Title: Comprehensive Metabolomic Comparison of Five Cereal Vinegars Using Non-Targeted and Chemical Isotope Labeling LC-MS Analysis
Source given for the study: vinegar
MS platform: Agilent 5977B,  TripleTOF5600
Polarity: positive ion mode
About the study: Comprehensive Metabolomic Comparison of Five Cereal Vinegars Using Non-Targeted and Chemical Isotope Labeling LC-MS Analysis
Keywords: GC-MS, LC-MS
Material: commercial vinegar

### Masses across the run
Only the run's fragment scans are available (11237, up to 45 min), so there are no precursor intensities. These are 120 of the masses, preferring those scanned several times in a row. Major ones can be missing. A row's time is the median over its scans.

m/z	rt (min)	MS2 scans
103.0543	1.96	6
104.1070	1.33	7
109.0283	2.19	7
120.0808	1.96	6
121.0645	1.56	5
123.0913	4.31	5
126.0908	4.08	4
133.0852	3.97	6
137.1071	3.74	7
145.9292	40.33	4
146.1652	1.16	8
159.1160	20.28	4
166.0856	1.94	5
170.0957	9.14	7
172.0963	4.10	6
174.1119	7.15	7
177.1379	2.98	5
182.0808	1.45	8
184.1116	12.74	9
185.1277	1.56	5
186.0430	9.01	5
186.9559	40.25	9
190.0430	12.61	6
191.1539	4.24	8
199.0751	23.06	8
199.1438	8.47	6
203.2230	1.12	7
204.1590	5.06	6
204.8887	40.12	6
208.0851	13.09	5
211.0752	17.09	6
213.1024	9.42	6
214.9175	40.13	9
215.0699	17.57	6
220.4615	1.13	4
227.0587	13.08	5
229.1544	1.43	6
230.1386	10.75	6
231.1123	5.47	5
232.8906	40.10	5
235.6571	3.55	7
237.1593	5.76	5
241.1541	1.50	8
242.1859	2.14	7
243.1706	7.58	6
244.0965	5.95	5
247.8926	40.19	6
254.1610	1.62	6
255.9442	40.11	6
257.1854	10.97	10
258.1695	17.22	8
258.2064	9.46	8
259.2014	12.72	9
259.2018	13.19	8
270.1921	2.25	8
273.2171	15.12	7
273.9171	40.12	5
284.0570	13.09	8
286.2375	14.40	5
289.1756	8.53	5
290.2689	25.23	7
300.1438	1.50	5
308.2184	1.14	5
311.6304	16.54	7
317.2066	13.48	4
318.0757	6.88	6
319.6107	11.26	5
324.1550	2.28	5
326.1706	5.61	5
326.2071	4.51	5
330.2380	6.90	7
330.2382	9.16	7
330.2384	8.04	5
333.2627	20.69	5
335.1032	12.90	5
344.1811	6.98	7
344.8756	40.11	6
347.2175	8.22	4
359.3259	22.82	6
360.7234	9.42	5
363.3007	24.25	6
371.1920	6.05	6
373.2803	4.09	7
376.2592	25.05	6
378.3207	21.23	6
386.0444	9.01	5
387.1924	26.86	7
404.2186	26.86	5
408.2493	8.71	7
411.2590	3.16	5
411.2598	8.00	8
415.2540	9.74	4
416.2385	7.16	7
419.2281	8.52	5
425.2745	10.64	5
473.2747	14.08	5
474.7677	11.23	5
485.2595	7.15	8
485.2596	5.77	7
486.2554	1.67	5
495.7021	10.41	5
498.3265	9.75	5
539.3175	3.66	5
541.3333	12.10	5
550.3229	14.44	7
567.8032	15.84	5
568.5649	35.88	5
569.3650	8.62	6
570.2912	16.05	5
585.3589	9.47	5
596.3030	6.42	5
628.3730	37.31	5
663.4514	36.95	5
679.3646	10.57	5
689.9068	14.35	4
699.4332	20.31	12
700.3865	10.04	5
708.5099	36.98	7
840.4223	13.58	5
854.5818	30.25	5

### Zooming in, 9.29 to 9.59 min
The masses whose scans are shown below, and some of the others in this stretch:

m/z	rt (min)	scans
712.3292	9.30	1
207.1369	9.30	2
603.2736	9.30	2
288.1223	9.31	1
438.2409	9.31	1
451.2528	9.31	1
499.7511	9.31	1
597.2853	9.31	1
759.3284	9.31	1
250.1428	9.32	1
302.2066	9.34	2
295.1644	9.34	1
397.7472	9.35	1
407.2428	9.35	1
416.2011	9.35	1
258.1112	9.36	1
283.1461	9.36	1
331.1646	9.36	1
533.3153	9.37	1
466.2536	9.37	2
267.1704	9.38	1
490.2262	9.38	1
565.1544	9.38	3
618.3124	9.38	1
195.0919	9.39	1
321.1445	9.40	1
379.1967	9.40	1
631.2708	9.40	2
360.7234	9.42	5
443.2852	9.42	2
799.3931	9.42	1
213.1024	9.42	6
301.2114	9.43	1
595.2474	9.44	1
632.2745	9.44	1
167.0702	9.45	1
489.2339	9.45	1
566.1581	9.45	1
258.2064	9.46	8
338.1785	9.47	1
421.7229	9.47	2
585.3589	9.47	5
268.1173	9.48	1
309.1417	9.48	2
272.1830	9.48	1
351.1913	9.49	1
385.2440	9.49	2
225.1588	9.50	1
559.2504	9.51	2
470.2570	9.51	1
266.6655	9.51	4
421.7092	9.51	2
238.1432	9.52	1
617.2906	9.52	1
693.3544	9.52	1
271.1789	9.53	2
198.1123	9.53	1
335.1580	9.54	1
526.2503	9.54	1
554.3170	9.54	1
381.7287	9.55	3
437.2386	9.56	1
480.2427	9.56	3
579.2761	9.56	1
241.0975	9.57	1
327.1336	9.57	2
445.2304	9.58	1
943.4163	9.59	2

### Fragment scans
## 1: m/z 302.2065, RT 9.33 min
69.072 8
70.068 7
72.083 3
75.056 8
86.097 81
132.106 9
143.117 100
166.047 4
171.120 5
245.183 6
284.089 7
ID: Best ion formula, uncertain: C14H28N3O4+. A better scan would help confirm this.

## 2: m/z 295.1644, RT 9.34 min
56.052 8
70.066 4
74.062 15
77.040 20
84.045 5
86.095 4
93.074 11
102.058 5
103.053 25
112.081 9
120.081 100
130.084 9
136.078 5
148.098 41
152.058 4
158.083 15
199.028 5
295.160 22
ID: Ion C15H23N2O4+, likely [M+H]+ of C15H22N2O4; structure open.
Candidates for C15H22N2O4 [M+H]+, with the chance of each:
CC(C)C(NC(=O)C(O)C(N)Cc1ccccc1)C(=O)O, p=17%
CC1OC(CO)C(NC(=O)C(N)Cc2ccccc2)C1O, p=8%
CCCC(NC(=O)C(O)C(N)Cc1ccccc1)C(=O)O, p=8%
not listed, p=67%
Assigned peaks:
70.066: C4H8N+
77.040: C6H5+
84.045: C4H6NO+
120.081: C8H10N+
148.098: C6H14NO3+

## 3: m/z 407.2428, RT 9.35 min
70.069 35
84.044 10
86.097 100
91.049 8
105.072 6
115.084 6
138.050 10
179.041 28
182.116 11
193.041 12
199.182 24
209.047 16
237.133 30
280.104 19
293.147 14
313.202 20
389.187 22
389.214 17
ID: Low-mass fragments fit 86.097 C5H12N+, 84.044 C4H6NO+. Often a marker: 86.097 (leucine or isoleucine immonium); isomers are possible.

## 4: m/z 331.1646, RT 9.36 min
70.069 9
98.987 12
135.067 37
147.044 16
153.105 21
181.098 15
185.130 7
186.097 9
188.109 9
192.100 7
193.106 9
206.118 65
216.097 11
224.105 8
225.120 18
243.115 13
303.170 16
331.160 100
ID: Neutral losses: CO to 303.170.

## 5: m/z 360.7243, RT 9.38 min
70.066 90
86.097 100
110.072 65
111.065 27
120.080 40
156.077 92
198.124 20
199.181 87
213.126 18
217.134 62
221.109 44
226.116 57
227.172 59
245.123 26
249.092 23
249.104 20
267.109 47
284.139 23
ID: Low-mass fragments fit 120.080 C8H10N+, 86.097 C5H12N+, 70.066 C4H8N+. Often a marker: 120.080 (phenylalanine immonium), 86.097 (leucine or isoleucine immonium), 70.066 (proline immonium); isomers are possible.

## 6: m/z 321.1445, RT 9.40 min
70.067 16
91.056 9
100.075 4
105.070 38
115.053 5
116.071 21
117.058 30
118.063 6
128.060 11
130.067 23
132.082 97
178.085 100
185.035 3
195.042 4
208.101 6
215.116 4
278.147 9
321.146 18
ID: Low-mass fragments fit 132.082 C9H10N+, 116.071 C5H10NO2+, 105.070 C8H9+.

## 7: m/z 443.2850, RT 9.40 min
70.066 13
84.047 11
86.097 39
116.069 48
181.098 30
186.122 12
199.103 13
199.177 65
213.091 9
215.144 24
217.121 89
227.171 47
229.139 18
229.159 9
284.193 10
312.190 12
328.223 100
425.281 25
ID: Ion C21H39N4O6+, likely [M+H]+ of C21H38N4O6; structure open.
Assigned peaks:
86.097: C5H12N+
181.098: C9H13N2O2+
213.091: C14H13O2+
215.144: C15H19O+
229.159: C16H21O+
328.223: C16H30N3O4+

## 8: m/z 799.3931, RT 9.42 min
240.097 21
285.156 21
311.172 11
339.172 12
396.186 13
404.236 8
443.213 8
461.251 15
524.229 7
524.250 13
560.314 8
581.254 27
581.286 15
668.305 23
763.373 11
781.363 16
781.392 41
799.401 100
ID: Neutral losses: 2 H2O to 763.373.

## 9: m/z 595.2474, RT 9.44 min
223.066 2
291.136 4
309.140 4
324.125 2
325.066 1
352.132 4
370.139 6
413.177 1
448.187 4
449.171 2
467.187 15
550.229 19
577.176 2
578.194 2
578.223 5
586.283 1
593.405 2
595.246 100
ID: Best ion formula, uncertain: C27H36N6NaO8+.
Assigned peaks:
550.229: C26H33N5NaO7+ loss of CH3NO
578.223: C27H33N5NaO8+ loss of NH3
595.246: C27H36N6NaO8+ precursor

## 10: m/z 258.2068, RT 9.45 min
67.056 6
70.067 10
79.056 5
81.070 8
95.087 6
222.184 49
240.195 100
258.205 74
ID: Ion C14H28NO3+, likely [M+H]+ of C14H27NO3; structure open. A better scan would help confirm this.
Candidates for C14H27NO3 [M+H]+, with the chance of each:
CC1NC(CCCCCCCC(=O)O)CCC1O, p=17%
not listed, p=83%
Assigned peaks:
81.070: C6H9+
240.195: C14H26NO2+ loss of H2O
258.205: C14H28NO3+ precursor

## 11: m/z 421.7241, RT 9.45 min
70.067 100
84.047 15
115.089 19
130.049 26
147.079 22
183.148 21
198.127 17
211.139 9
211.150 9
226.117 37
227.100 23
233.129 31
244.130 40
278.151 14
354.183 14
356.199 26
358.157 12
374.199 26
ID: Unassigned.

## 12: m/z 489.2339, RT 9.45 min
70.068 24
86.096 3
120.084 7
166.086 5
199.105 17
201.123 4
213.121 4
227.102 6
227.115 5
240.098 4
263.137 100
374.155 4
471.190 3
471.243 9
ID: Ion C24H33N4O7+, likely [M+H]+ of C24H32N4O7; structure open.
Assigned peaks:
166.086: C9H12NO2+
199.105: C4H15N4O5+
227.102: C10H15N2O4+
227.115: C9H15N4O3+
240.098: C10H14N3O4+

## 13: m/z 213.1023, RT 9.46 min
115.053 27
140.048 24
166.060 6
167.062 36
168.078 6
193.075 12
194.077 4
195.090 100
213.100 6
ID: Best ion formula, uncertain: C13H13N2O+. This ion alone may not settle the call.

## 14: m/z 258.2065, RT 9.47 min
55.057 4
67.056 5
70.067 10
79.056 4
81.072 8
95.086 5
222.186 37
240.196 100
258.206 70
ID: Ion C14H28NO3+, likely [M+H]+ of C14H27NO3; structure open. A better scan would help confirm this.
Candidates for C14H27NO3 [M+H]+, with the chance of each:
CC1NC(CCCCCCCC(=O)O)CCC1O, p=19%
not listed, p=81%
Assigned peaks:
95.086: C7H11+
222.186: C14H24NO+ loss of 2 H2O
240.196: C14H26NO2+ loss of H2O
258.206: C14H28NO3+ precursor

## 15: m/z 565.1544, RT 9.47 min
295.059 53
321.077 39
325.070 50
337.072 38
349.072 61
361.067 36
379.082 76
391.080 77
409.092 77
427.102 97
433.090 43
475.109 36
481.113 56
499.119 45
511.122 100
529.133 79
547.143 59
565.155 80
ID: Isoschaftoside, C26H28O14, [M+H]+, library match (level 2). SMILES O=c1cc(-c2ccc(O)cc2)oc2c(C3OC(CO)C(O)C(O)C3O)c(O)c(C3OCC(O)C(O)C3O)c(O)c12 Ambiguous: Schaftoside (O=c1cc(-c2ccc(O)cc2)oc2c(C3OCC(O)C(O)C3O)c(O)c(C3OC(CO)C(O)C(O)C3O)c(O)c12) fits too.
Assigned peaks:
295.059: C17H11O5+
321.077: C19H13O5+
325.070: C18H13O6+
337.072: C19H13O6+
427.102: C22H19O9+
433.090: C24H17O8+
475.109: C19H23O14+ loss of C7H6
481.113: C25H21O10+
511.122: C26H23O11+ loss of 3 H2O
529.133: C26H25O12+ loss of 2 H2O
547.143: C26H27O13+ loss of H2O
565.155: C26H29O14+ precursor

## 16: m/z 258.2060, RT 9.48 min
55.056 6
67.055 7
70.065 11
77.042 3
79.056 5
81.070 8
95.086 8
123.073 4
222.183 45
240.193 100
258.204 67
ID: Low-mass fragments fit 95.086 C7H11+, 81.070 C6H9+, 70.065 C4H8N+, 67.055 C5H7+.

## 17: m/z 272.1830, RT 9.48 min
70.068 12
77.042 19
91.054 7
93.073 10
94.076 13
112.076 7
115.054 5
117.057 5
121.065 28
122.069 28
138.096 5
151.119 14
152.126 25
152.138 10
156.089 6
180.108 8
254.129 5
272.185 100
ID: No annotation.

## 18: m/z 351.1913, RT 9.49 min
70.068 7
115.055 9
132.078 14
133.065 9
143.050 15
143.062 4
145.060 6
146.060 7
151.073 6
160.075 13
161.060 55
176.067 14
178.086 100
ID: Low-mass fragments fit 145.060 C5H9N2O3+, 115.055 C9H7+.

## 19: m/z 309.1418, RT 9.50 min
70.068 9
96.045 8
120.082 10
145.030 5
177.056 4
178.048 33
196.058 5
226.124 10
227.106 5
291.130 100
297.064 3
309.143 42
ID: Best ion formula, uncertain: C15H21N2O5+. A better scan would help confirm this.

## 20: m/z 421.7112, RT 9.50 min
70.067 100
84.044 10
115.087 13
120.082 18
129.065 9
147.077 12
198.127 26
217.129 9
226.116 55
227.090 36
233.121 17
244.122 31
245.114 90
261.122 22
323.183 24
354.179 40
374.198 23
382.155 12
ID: Low-mass fragments fit 115.087 C5H11N2O+, 84.044 C4H6NO+.

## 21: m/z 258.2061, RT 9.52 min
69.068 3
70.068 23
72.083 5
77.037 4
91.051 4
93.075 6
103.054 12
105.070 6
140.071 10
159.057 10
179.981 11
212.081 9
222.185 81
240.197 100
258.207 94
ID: Ion C14H28NO3+, likely [M+H]+ of C14H27NO3; structure open.
Candidates for C14H27NO3 [M+H]+, with the chance of each:
CC1NC(CCCCCCCC(=O)O)CCC1O, p=20%
not listed, p=80%
Assigned peaks:
103.054: C8H7+
105.070: C8H9+
140.071: C7H10NO2+
222.185: C14H24NO+ loss of 2 H2O
240.197: C14H26NO2+ loss of H2O
258.207: C14H28NO3+ precursor

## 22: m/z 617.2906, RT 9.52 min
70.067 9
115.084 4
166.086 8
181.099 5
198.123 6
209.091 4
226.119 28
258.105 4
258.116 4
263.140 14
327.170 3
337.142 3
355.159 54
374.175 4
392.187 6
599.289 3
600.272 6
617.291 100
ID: Ion C29H41N6O9+, likely [M+H]+ of C29H40N6O9; structure open.
Candidates for C29H40N6O9 [M+H]+, with the chance of each:
NC(=O)CCC(NC(=O)C1CCCN1)C(=O)NC(CCC(=O)O)C(=O)N1CCCC1C(=O)NC(Cc1ccccc1)C(=O)O (in silico), p=17%
not listed, p=83%
Assigned peaks:
166.086: C9H12NO2+
226.119: C10H16N3O3+
258.105: C5H16N5O7+
263.140: C14H19N2O3+
327.170: C19H23N2O3+
374.175: C24H24NO3+
392.187: C24H26NO4+
617.291: C29H41N6O9+ precursor

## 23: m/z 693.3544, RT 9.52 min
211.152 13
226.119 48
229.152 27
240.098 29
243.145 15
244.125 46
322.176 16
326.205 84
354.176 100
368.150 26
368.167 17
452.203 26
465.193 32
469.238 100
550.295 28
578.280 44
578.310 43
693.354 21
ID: Not annotated.

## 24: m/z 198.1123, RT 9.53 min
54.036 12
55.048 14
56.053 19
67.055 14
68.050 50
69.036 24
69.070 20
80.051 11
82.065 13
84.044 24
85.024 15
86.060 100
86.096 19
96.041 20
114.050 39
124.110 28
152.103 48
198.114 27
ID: Ion formula C10H16NO3+; adduct and structure open.
Candidates for C10H15NO3 [M+H]+, with the chance of each:
5-oxo-1-pent-4-enylpyrrolidine-2-carboxylic acid, C=CCCCN1C(=O)CCC1C(=O)O, p=13%
not listed, p=87%
Assigned peaks:
67.055: C5H7+
68.050: C4H6N+
69.070: C5H9+
82.065: C5H8N+
84.044: C4H6NO+
86.060: C4H8NO+
86.096: C5H12N+
198.114: C10H16NO3+ precursor

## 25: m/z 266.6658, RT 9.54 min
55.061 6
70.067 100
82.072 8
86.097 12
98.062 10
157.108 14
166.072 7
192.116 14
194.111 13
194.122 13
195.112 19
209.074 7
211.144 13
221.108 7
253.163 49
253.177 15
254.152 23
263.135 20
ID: Unassigned.

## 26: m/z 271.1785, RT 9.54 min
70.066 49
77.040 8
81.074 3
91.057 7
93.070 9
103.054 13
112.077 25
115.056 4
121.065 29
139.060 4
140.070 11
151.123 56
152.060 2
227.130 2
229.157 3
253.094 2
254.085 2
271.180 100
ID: Low-mass fragments fit 151.123 C9H15N2+, 103.054 C8H7+, 93.070 C7H9+, 77.040 C6H5+.

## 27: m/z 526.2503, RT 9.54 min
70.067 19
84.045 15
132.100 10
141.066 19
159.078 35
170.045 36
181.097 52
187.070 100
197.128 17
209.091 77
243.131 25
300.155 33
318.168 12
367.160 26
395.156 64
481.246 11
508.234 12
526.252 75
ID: Low-mass fragments fit 141.066 C6H9N2O2+, 84.045 C4H6NO+.

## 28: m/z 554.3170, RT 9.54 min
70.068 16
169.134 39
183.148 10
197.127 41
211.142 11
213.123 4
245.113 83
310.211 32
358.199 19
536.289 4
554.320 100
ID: Ion C26H44N5O8+, likely [M+H]+ of C26H43N5O8; structure open.
Assigned peaks:
169.134: C9H17N2O+
197.127: C8H15N5O+•
211.142: C6H19N4O4+
213.123: C10H17N2O3+
245.113: C10H17N2O5+
310.211: C16H28N3O3+
358.199: C16H28N3O6+
554.320: C26H44N5O8+ precursor

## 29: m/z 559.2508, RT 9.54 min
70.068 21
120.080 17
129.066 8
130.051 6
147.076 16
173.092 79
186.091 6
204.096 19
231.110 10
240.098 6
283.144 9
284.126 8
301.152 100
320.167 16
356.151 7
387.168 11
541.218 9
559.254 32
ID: Ion C26H35N6O8+, likely [M+H]+ of C26H34N6O8; structure open. A better scan would help confirm this.
Candidates for C26H34N6O8 [M+H]+, with the chance of each:
NC(=O)CCC(NC(=O)C1CCC(=O)N1)C(=O)NC(Cc1ccccc1)C(=O)N1CCCC1C(=O)NCC(=O)O (in silico), p=16%
not listed, p=84%
Assigned peaks:
120.080: C8H10N+
129.066: C5H9N2O2+
130.051: C5H8NO3+
147.076: C5H11N2O3+
173.092: C7H13N2O3+
231.110: C8H15N4O4+
240.098: C10H14N3O4+
283.144: C17H19N2O2+
301.152: C12H21N4O5+
320.167: C21H22NO2+
356.151: C20H22NO5+
559.254: C26H35N6O8+ precursor

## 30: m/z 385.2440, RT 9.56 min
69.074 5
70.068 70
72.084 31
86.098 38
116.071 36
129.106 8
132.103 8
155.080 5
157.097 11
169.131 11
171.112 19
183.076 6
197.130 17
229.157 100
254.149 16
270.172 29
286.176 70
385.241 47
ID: Ion formula C18H33N4O5+; adduct and structure open. A better scan would help confirm this.

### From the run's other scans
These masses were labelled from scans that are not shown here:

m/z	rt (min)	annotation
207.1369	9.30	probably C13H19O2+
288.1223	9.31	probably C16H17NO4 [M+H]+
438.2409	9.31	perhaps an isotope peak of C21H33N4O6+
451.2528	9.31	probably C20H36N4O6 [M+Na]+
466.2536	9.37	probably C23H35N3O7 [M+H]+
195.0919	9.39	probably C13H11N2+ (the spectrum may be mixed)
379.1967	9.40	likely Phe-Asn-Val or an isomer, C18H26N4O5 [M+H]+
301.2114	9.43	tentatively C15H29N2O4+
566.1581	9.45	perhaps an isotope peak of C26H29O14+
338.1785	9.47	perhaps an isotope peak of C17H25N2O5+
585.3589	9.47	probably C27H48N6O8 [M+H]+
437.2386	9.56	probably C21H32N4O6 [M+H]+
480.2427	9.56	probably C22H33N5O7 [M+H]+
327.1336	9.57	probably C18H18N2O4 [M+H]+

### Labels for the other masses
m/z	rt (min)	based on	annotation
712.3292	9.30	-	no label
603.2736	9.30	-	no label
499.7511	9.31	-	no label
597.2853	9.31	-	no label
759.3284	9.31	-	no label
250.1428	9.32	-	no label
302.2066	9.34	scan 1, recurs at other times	tentatively C14H28N3O4+ (perhaps background, or a peak's tail)
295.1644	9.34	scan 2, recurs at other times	probably C15H22N2O4 [M+H]+ (perhaps background, or a peak's tail)
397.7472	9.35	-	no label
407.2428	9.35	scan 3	no label
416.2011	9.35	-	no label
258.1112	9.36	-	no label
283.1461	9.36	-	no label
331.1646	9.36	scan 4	no label
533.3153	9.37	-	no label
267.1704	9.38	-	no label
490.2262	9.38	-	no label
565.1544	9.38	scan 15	putatively Isoschaftoside or an isomer, C26H28O14 [M+H]+
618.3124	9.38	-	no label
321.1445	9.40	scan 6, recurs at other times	no label (perhaps background, or a peak's tail)
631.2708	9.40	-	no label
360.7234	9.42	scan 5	no label
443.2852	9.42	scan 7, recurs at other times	probably C21H38N4O6 [M+H]+ (perhaps background, or a peak's tail)
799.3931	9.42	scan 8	no label
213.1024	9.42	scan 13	tentatively C13H13N2O+
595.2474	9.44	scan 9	tentatively C27H36N6NaO8+
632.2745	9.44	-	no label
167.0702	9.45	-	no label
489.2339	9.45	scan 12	probably C24H32N4O7 [M+H]+
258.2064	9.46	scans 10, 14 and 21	probably C14H27NO3 [M+H]+
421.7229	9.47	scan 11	no label
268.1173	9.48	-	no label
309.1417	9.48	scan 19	tentatively C15H21N2O5+
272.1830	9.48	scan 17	no label
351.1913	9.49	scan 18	no label
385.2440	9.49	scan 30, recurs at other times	probably C18H33N4O5+ (perhaps background, or a peak's tail)
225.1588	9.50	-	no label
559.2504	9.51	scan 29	probably C26H34N6O8 [M+H]+
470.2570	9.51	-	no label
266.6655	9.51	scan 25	no label
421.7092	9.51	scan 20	no label
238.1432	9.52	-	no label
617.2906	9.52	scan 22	probably C29H40N6O9 [M+H]+
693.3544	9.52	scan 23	no label
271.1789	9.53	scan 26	no label
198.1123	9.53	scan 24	C10H16NO3+
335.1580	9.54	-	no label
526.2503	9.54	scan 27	no label
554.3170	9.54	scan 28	probably C26H43N5O8 [M+H]+
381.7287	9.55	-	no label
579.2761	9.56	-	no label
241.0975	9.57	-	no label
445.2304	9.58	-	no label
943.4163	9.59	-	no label